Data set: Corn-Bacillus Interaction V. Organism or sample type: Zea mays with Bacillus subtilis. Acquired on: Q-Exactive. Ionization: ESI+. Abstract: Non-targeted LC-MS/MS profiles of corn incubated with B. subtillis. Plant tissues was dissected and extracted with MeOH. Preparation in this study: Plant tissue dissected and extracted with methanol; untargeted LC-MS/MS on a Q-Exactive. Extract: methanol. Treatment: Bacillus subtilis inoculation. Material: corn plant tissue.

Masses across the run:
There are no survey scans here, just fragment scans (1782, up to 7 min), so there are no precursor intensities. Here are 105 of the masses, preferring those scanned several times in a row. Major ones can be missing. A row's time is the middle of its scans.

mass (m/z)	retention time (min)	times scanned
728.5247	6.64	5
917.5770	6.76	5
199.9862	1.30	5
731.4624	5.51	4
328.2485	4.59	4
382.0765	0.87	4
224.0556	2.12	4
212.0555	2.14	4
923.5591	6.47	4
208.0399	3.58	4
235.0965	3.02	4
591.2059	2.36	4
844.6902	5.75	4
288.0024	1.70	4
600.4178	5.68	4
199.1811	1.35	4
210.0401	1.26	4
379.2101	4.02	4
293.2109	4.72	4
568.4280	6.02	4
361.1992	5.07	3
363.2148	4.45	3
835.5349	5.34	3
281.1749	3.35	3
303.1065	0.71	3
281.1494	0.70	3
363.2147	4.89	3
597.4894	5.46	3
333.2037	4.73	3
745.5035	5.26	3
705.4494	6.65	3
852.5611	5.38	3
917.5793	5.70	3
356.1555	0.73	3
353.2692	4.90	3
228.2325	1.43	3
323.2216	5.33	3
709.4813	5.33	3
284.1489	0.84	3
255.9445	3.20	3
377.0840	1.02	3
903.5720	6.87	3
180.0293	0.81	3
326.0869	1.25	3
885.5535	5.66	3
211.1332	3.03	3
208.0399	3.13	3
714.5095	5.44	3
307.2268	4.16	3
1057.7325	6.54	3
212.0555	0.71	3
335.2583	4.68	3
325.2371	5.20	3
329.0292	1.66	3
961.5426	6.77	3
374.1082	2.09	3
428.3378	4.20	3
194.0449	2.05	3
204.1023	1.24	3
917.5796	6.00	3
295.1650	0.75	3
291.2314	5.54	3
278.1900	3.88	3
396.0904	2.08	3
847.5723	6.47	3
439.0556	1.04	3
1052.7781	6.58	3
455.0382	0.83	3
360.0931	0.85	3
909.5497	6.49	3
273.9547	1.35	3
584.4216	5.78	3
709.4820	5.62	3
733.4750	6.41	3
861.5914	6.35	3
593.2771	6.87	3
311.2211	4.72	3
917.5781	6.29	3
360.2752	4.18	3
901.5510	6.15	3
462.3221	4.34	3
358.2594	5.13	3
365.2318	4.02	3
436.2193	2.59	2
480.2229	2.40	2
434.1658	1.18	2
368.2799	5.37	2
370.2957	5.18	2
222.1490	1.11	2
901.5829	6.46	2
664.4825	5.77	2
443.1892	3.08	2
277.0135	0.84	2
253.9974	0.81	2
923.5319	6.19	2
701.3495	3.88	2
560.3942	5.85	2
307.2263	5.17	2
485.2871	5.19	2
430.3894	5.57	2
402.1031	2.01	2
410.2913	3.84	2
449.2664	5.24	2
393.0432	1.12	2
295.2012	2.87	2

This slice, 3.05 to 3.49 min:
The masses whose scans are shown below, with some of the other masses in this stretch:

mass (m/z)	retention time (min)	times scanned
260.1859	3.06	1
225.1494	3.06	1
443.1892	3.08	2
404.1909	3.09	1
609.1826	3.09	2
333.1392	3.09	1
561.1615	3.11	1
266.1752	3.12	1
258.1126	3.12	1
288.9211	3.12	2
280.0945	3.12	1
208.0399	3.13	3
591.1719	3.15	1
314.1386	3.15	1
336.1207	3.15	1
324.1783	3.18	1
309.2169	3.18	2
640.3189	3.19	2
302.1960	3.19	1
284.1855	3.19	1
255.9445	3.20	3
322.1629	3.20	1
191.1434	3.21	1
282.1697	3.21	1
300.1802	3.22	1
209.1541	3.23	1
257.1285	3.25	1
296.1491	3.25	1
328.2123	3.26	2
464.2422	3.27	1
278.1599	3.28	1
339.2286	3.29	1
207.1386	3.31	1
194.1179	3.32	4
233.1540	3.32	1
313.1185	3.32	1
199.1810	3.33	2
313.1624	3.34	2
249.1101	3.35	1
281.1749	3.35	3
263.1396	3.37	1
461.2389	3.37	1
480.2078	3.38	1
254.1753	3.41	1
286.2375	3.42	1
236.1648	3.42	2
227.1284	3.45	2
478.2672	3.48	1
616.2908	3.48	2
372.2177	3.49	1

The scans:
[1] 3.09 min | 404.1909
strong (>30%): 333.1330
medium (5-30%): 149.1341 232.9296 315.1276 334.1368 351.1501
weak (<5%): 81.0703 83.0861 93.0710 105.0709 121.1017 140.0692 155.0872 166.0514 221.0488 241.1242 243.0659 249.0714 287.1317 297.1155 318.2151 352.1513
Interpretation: Ion C18H30NO9+, likely [M+NH4]+ of C18H26O9; structure open. (p = 0.91).
Chance of each structure for C18H26O9 [M+NH4]+: O=C(O)CCC1(CCC(=O)O)CCCC(CCC(=O)O)(CCC(=O)O)C1=O: 0.17; O=C(O)CCC1(CCC(=O)O)CCCC2(CCC(=O)O)CCC(=O)OC12O: 0.05; O=C(O)CC(CCCC1=CCC(CCCC(CC(=O)O)C(=O)O)O1)C(=O)O: 0.05; O=C(O)CCC1(CCC(=O)O)CCCC(=O)C1(CCC(=O)O)CCC(=O)O: 0.04; not listed: 0.69
Peaks: 105.0709 = C8H9+; 333.1330 = C18H21O6+

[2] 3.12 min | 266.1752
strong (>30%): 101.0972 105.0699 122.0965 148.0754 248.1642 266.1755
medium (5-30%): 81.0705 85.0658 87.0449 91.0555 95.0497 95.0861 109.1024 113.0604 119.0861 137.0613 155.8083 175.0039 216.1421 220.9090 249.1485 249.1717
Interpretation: Ion formula C15H24NO3+; adduct and structure open. (p = 0.99).
Peaks: 81.0705 = C6H9+ loss of C9H15NO3; 85.0658 = C5H9O+ loss of C10H15NO2; 87.0449 = C4H7O2+ loss of C11H17NO; 95.0497 = C6H7O+ loss of C9H17NO2; 95.0861 = C7H11+ loss of C8H13NO3; 105.0699 = C8H9+ loss of C7H15NO3; 113.0604 = C6H9O2+ loss of C9H15NO; 119.0861 = C9H11+ loss of C6H13NO3; 122.0965 = C8H12N+ loss of C7H12O3; 148.0754 = C9H10NO+ loss of C6H14O2; 248.1642 = C15H22NO2+ loss of H2O; 249.1485 = C15H21O3+ loss of NH3; 249.1717 = C15H23NO2+•; 266.1755 = C15H24NO3+ (precursor)

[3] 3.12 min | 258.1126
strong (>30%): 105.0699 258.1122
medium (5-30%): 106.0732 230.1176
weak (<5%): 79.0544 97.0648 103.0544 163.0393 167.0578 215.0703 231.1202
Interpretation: Ion formula C15H16NO3+; adduct and structure open. (p = 0.94).
Peaks: 105.0699 = C8H9+ loss of C7H7NO3; 230.1176 = C14H16NO2+ loss of CO; 258.1122 = C15H16NO3+ (precursor)

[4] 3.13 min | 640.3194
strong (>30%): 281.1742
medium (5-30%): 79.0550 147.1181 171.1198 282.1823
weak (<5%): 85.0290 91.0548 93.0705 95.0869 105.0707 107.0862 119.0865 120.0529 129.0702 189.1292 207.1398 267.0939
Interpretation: Ion C28H50NO15+, likely [M+NH4]+ of C28H46O15; structure open. (p = 0.98).
Peaks: 79.0550 = C6H7+; 91.0548 = C7H7+; 93.0705 = C7H9+; 105.0707 = C8H9+; 281.1742 = C16H25O4+; 282.1823 = C16H26O4+•

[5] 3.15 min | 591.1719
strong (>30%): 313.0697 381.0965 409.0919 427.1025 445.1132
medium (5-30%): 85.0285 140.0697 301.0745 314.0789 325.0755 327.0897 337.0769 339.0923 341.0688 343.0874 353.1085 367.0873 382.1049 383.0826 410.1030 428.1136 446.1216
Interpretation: Ion C28H31O14+, likely [M+H]+ of C28H30O14; structure open. (p = 0.97). Class: Flavonoids.
Chance of each structure for C28H30O14 [M+H]+: COc1cc(-c2cc(=O)c3c(O)c(C4OC(C)C(O)C(=O)C4OC4OC(C)C(O)C(O)C4O)c(O)cc3o2)ccc1O (in silico): 0.13; not listed: 0.87
Peaks: 85.0285 = C4H5O2+; 313.0697 = C17H13O6+; 314.0789 = C17H14O6+•; 325.0755 = C11H17O11+; 337.0769 = C12H17O11+; 339.0923 = C12H19O11+; 343.0874 = C11H19O12+; 353.1085 = C13H21O11+; 367.0873 = C13H19O12+; 381.0965 = C21H17O7+; 382.1049 = C21H18O7+•; 383.0826 = C13H19O13+; 409.0919 = C22H17O8+ loss of C6H14O6; 427.1025 = C22H19O9+ loss of C6H12O5; 445.1132 = C22H21O10+ loss of C6H10O4; 446.1216 = C22H22O10+•

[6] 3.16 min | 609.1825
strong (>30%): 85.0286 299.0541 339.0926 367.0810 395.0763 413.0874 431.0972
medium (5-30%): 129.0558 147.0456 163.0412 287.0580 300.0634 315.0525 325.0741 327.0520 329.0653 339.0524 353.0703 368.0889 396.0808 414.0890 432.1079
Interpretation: Ion C28H33O15+, likely [M+H]+ of C28H32O15; structure open. (p = 0.99).
Peaks: 85.0286 = C4H5O2+; 299.0541 = C16H11O6+; 300.0634 = C16H12O6+•; 329.0653 = C17H13O7+; 339.0926 = C12H19O11+; 353.0703 = C12H17O12+; 367.0810 = C20H15O7+; 413.0874 = C21H17O9+ loss of C7H16O6; 431.0972 = C21H19O10+ loss of C7H14O5

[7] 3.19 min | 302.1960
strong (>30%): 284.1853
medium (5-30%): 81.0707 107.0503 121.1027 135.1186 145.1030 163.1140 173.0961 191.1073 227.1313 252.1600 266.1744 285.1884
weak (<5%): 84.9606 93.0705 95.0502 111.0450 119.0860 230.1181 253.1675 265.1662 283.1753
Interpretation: Ion C15H28NO5+, likely [M+H]+ of C15H27NO5; structure open. (p = 0.80).
Peaks: 81.0707 = C6H9+; 173.0961 = C12H13O+; 191.1073 = C12H15O2+; 252.1600 = C14H22NO3+; 266.1744 = C15H24NO3+ loss of 2 H2O; 284.1853 = C15H26NO4+ loss of H2O

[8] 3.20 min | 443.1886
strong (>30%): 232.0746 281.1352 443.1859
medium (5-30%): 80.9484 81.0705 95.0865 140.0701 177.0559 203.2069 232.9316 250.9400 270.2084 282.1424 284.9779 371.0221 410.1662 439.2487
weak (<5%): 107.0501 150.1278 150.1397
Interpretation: Ion C19H32NaO10+, likely [M+Na]+ of C19H32O10; structure open. This scan alone may not settle the call. (p = 0.91).
Peaks: 81.0705 = C6H9+; 95.0865 = C7H11+; 107.0501 = C7H7O+; 281.1352 = C13H22NaO5+ loss of C6H10O5; 443.1859 = C19H32NaO10+ (precursor)

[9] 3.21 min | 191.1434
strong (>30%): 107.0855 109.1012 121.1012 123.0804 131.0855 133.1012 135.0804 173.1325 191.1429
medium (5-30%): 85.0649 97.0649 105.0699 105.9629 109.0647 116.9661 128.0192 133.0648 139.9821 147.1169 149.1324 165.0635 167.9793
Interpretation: Ion formula C13H19O+; adduct and structure open. (p = 1.00).
Chance of each structure for C13H18O [M+H]+: 4-(2,6,6-trimethylcyclohex-2-en-1-ylidene)but-3-en-2-one, CC(=O)C=C=C1C(C)=CCCC1(C)C: 0.32; 4-[(E)-but-2-enylidene]-3,5,5-trimethylcyclohex-2-en-1-one, CC=CC=C1C(C)=CC(=O)CC1(C)C: 0.07; not listed: 0.61
Peaks: 85.0649 = C5H9O+ loss of C8H10; 97.0649 = C6H9O+ loss of C7H10; 105.0699 = C8H9+ loss of C5H10O; 107.0855 = C8H11+ loss of C5H8O; 109.0647 = C7H9O+ loss of C6H10; 109.1012 = C8H13+ loss of C5H6O; 121.1012 = C9H13+ loss of C4H6O; 123.0804 = C8H11O+ loss of C5H8; 131.0855 = C10H11+ loss of C3H8O; 133.0648 = C9H9O+ loss of C4H10; 133.1012 = C10H13+ loss of C3H6O; 135.0804 = C9H11O+ loss of C4H8; 147.1169 = C11H15+ loss of C2H4O; 149.1324 = C11H17+ loss of C2H2O; 173.1325 = C13H17+ loss of H2O; 191.1429 = C13H19O+ (precursor)

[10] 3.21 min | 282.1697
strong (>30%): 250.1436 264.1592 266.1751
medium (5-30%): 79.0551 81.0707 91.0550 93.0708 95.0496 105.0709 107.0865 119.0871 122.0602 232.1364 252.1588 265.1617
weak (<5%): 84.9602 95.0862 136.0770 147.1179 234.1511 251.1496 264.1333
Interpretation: Ion formula C15H24NO4+; adduct and structure open. (p = 0.98).
Peaks: 79.0551 = C6H7+; 81.0707 = C6H9+; 91.0550 = C7H7+ loss of C8H17NO4; 93.0708 = C7H9+ loss of C8H15NO4; 95.0496 = C6H7O+ loss of C9H17NO3; 105.0709 = C8H9+ loss of C7H15NO4; 107.0865 = C8H11+ loss of C7H13NO4; 122.0602 = C7H8NO+ loss of C8H16O3; 250.1436 = C14H20NO3+ loss of CH4O; 252.1588 = C14H22NO3+ loss of CH2O; 264.1592 = C15H22NO3+ loss of H2O

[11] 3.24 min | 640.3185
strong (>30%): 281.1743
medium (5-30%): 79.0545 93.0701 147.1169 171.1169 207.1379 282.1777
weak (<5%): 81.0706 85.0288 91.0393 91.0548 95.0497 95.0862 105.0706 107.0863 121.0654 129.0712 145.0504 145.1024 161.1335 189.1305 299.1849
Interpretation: Ion C28H50NO15+, likely [M+NH4]+ of C28H46O15; structure open. (p = 0.98).
Peaks: 79.0545 = C6H7+; 93.0701 = C7H9+; 147.1169 = C11H15+; 171.1169 = C13H15+; 207.1379 = C13H19O2+; 281.1743 = C16H25O4+

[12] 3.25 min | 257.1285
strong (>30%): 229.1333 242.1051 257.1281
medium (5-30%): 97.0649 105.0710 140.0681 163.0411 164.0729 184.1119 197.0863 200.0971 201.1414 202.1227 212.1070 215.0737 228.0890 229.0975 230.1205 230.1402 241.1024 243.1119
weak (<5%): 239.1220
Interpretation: Ion formula C15H17N2O2+; adduct and structure open. (p = 1.00).
Peaks: 97.0649 = C6H9O+ loss of C9H8N2O; 184.1119 = C13H14N+ loss of C2H3NO2; 202.1227 = C13H16NO+ loss of C2HNO; 212.1070 = C14H14NO+ loss of CH3NO; 228.0890 = C13H12N2O2+•; 229.0975 = C13H13N2O2+ loss of C2H4; 229.1333 = C14H17N2O+ loss of CO; 242.1051 = C14H14N2O2+•; 243.1119 = C14H15N2O2+ loss of CH2; 257.1281 = C15H17N2O2+ (precursor)

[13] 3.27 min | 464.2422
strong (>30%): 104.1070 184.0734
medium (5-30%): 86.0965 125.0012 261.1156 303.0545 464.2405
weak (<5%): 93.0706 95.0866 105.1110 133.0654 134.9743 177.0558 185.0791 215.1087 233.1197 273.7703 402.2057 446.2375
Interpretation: Small ions: 104.1070 C5H14NO+, 86.0965 C5H12N+. Often a marker: 104.1070 (choline); isomers are possible. No formula scored well. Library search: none.

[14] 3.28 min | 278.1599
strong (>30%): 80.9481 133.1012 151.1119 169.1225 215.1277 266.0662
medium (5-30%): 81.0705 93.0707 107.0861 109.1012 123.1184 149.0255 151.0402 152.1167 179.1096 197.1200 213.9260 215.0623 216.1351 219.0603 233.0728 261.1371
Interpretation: Ion C12H24NO6+, likely [M+NH4]+ of C12H20O6; structure open. (p = 0.97).
Peaks: 81.0705 = C6H9+ loss of C6H15NO6; 93.0707 = C7H9+; 107.0861 = C8H11+; 109.1012 = C8H13+ loss of C4H11NO6; 133.1012 = C10H13+; 151.1119 = C10H15O+; 169.1225 = C10H17O2+ loss of C2H7NO4; 215.1277 = C11H19O4+ loss of CH5NO2

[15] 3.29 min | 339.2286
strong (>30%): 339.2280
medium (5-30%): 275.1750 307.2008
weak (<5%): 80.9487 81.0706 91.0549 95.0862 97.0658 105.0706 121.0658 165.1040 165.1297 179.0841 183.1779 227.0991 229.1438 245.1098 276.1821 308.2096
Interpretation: Ion formula probably C21H32NaO2+. Another ion of the same compound would help confirm this.

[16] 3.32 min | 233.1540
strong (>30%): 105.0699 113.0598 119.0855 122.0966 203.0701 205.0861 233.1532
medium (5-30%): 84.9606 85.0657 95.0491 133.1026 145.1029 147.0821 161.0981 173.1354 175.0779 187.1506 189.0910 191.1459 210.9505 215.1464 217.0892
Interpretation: Ion formula probably C15H21O2+. (p = 0.78).
Chance of each structure for C15H20O2 [M+H]+: 1-(2,4,6-trimethylphenyl)hexane-1,5-dione, CC(=O)CCCC(=O)c1c(C)cc(C)cc1C: 0.13; not listed: 0.87
Peaks: 85.0657 = C5H9O+ loss of C10H12O; 95.0491 = C6H7O+ loss of C9H14O; 105.0699 = C8H9+ loss of C7H12O2; 113.0598 = C6H9O2+ loss of C9H12; 119.0855 = C9H11+ loss of C6H10O2; 189.0910 = C12H13O2+ loss of C3H8; 233.1532 = C15H21O2+ (precursor)

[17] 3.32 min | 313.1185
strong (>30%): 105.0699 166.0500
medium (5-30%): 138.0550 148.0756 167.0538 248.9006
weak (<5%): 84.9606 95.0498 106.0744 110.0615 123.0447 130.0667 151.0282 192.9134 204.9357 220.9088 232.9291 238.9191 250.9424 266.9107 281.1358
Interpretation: Ion C17H17N2O4+, likely [M+H]+ of C17H16N2O4; structure open. (p = 0.90).
Chance of each structure for C17H16N2O4 [M+H]+: COc1ccc2c(c1)oc(=O)n2C(=O)NCCc1ccccc1 (in silico): 0.08; COc1ccc2oc(=O)n(C(=O)NCCc3ccccc3)c2c1 (in silico): 0.06; not listed: 0.86
Peaks: 105.0699 = C8H9+; 138.0550 = C7H8NO2+ loss of C10H9NO2; 148.0756 = C9H10NO+ loss of C8H7NO3; 166.0500 = C8H8NO3+ loss of C9H9NO

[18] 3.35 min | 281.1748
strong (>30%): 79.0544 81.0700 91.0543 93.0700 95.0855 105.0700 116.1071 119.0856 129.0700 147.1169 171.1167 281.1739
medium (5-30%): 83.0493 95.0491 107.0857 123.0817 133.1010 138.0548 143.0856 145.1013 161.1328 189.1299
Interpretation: Ion formula C16H25O4+; adduct and structure open. (p = 1.00).
Peaks: 79.0544 = C6H7+; 81.0700 = C6H9+; 83.0493 = C5H7O+ loss of C11H18O3; 91.0543 = C7H7+ loss of C9H18O4; 93.0700 = C7H9+ loss of C9H16O4; 95.0491 = C6H7O+ loss of C10H18O3; 95.0855 = C7H11+ loss of C9H14O4; 105.0700 = C8H9+ loss of C8H16O4; 107.0857 = C8H11+ loss of C8H14O4; 119.0856 = C9H11+ loss of C7H14O4; 129.0700 = C10H9+; 133.1010 = C10H13+ loss of C6H12O4; 143.0856 = C11H11+; 145.1013 = C11H13+ loss of C5H12O4; 147.1169 = C11H15+ loss of C5H10O4; 161.1328 = C12H17+ loss of C4H8O4; 171.1167 = C13H15+; 281.1739 = C16H25O4+ (precursor)

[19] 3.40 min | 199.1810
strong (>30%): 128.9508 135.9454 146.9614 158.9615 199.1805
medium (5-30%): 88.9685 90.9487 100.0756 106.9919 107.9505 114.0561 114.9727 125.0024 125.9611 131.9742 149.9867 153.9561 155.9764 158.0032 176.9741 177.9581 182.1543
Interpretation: Ion formula probably C11H23N2O+. The call may need more than this one scan. Some main peaks are unassigned, so the spectrum may be mixed.

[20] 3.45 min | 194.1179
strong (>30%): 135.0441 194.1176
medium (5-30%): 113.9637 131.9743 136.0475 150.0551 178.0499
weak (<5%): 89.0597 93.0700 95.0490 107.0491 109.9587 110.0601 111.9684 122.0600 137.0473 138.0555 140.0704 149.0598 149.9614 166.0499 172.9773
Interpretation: Ion C11H16NO2+, likely [M+H]+ of C11H15NO2; structure open. (p = 0.74).
Peaks: 107.0491 = C7H7O+ loss of C4H9NO; 110.0601 = C6H8NO+ loss of C5H8O; 135.0441 = C8H7O2+ loss of C3H9N; 150.0551 = C8H8NO2+ loss of C3H8; 194.1176 = C11H16NO2+ (precursor)

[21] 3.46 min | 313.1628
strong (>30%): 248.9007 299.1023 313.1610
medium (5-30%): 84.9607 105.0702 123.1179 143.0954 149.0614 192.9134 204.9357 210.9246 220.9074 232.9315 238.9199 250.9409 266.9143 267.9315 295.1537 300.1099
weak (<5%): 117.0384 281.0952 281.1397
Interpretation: Ion formula probably C14H26NaO6+. This scan alone may not settle the call. Some main peaks are unassigned, so the spectrum may be mixed.

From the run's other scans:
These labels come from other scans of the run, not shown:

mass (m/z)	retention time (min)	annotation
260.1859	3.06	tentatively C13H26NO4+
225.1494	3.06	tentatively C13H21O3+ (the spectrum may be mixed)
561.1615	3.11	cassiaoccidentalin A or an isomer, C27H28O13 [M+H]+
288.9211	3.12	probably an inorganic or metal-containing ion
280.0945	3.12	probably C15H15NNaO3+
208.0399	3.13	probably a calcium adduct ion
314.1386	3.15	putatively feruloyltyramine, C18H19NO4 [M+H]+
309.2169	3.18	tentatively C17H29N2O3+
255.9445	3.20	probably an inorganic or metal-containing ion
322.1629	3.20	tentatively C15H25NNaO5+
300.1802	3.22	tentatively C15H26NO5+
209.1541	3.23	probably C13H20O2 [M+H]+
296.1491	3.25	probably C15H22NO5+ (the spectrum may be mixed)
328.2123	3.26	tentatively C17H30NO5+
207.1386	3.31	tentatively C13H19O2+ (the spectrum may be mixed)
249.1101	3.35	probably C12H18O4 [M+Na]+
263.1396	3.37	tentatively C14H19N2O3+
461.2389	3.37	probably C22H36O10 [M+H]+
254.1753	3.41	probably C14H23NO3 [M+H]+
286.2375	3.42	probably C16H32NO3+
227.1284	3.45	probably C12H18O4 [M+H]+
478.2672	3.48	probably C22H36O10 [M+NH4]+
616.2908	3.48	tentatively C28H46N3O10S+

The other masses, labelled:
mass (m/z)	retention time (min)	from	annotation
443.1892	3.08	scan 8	probably C19H32O10 [M+Na]+
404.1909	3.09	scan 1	probably C18H26O9 [M+NH4]+
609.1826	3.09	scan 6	probably C28H32O15 [M+H]+
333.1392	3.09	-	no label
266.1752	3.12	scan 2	C15H24NO3+
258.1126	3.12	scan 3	C15H16NO3+
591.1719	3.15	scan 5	probably C28H30O14 [M+H]+
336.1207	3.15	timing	probably [M+Na]+ of the molecule that gives 314.1386 (putatively feruloyltyramine)
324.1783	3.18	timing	probably [M+Na]+ of the molecule that gives 302.1960 (C15H27NO5)
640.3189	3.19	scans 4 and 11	probably C28H46O15 [M+NH4]+
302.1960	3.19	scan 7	probably C15H27NO5 [M+H]+
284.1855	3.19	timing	probably [M+H-H2O]+ of the molecule that gives 302.1960 (C15H27NO5)
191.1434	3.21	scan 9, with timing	probably [M+H-H2O]+ of the molecule that gives 209.1541 (C13H20O2)
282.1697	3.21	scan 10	C15H24NO4+
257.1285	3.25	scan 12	C15H17N2O2+
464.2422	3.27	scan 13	no label
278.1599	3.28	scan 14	probably C12H20O6 [M+NH4]+
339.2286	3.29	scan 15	tentatively C21H32NaO2+
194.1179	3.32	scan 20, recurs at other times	probably C11H15NO2 [M+H]+ (perhaps background, or a peak's tail)
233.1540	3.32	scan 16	tentatively C15H21O2+
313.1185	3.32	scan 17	probably C17H16N2O4 [M+H]+
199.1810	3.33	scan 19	tentatively C11H23N2O+ (the spectrum may be mixed)
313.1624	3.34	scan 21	tentatively C14H26NaO6+ (the spectrum may be mixed)
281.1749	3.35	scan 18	C16H25O4+
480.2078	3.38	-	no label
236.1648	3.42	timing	probably [M+H-H2O]+ of the molecule that gives 254.1753 (C14H23NO3)
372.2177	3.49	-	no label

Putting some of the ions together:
- At 3.15 min, 2 masses probably come from one molecule, putatively feruloyltyramine (C18H19NO4): 314.1386 [M+H]+ and 336.1207 [M+Na]+.
- At 3.19 min, 3 masses probably come from one molecule, C15H27NO5: 302.1960 [M+H]+, 324.1783 [M+Na]+ and 284.1855 [M+H-H2O]+.
- At 3.23 min, 2 masses probably come from one molecule, C13H20O2: 209.1541 [M+H]+ and 191.1434 [M+H-H2O]+.
- At 3.41 min, 2 masses probably come from one molecule, C14H23NO3: 254.1753 [M+H]+ and 236.1648 [M+H-H2O]+.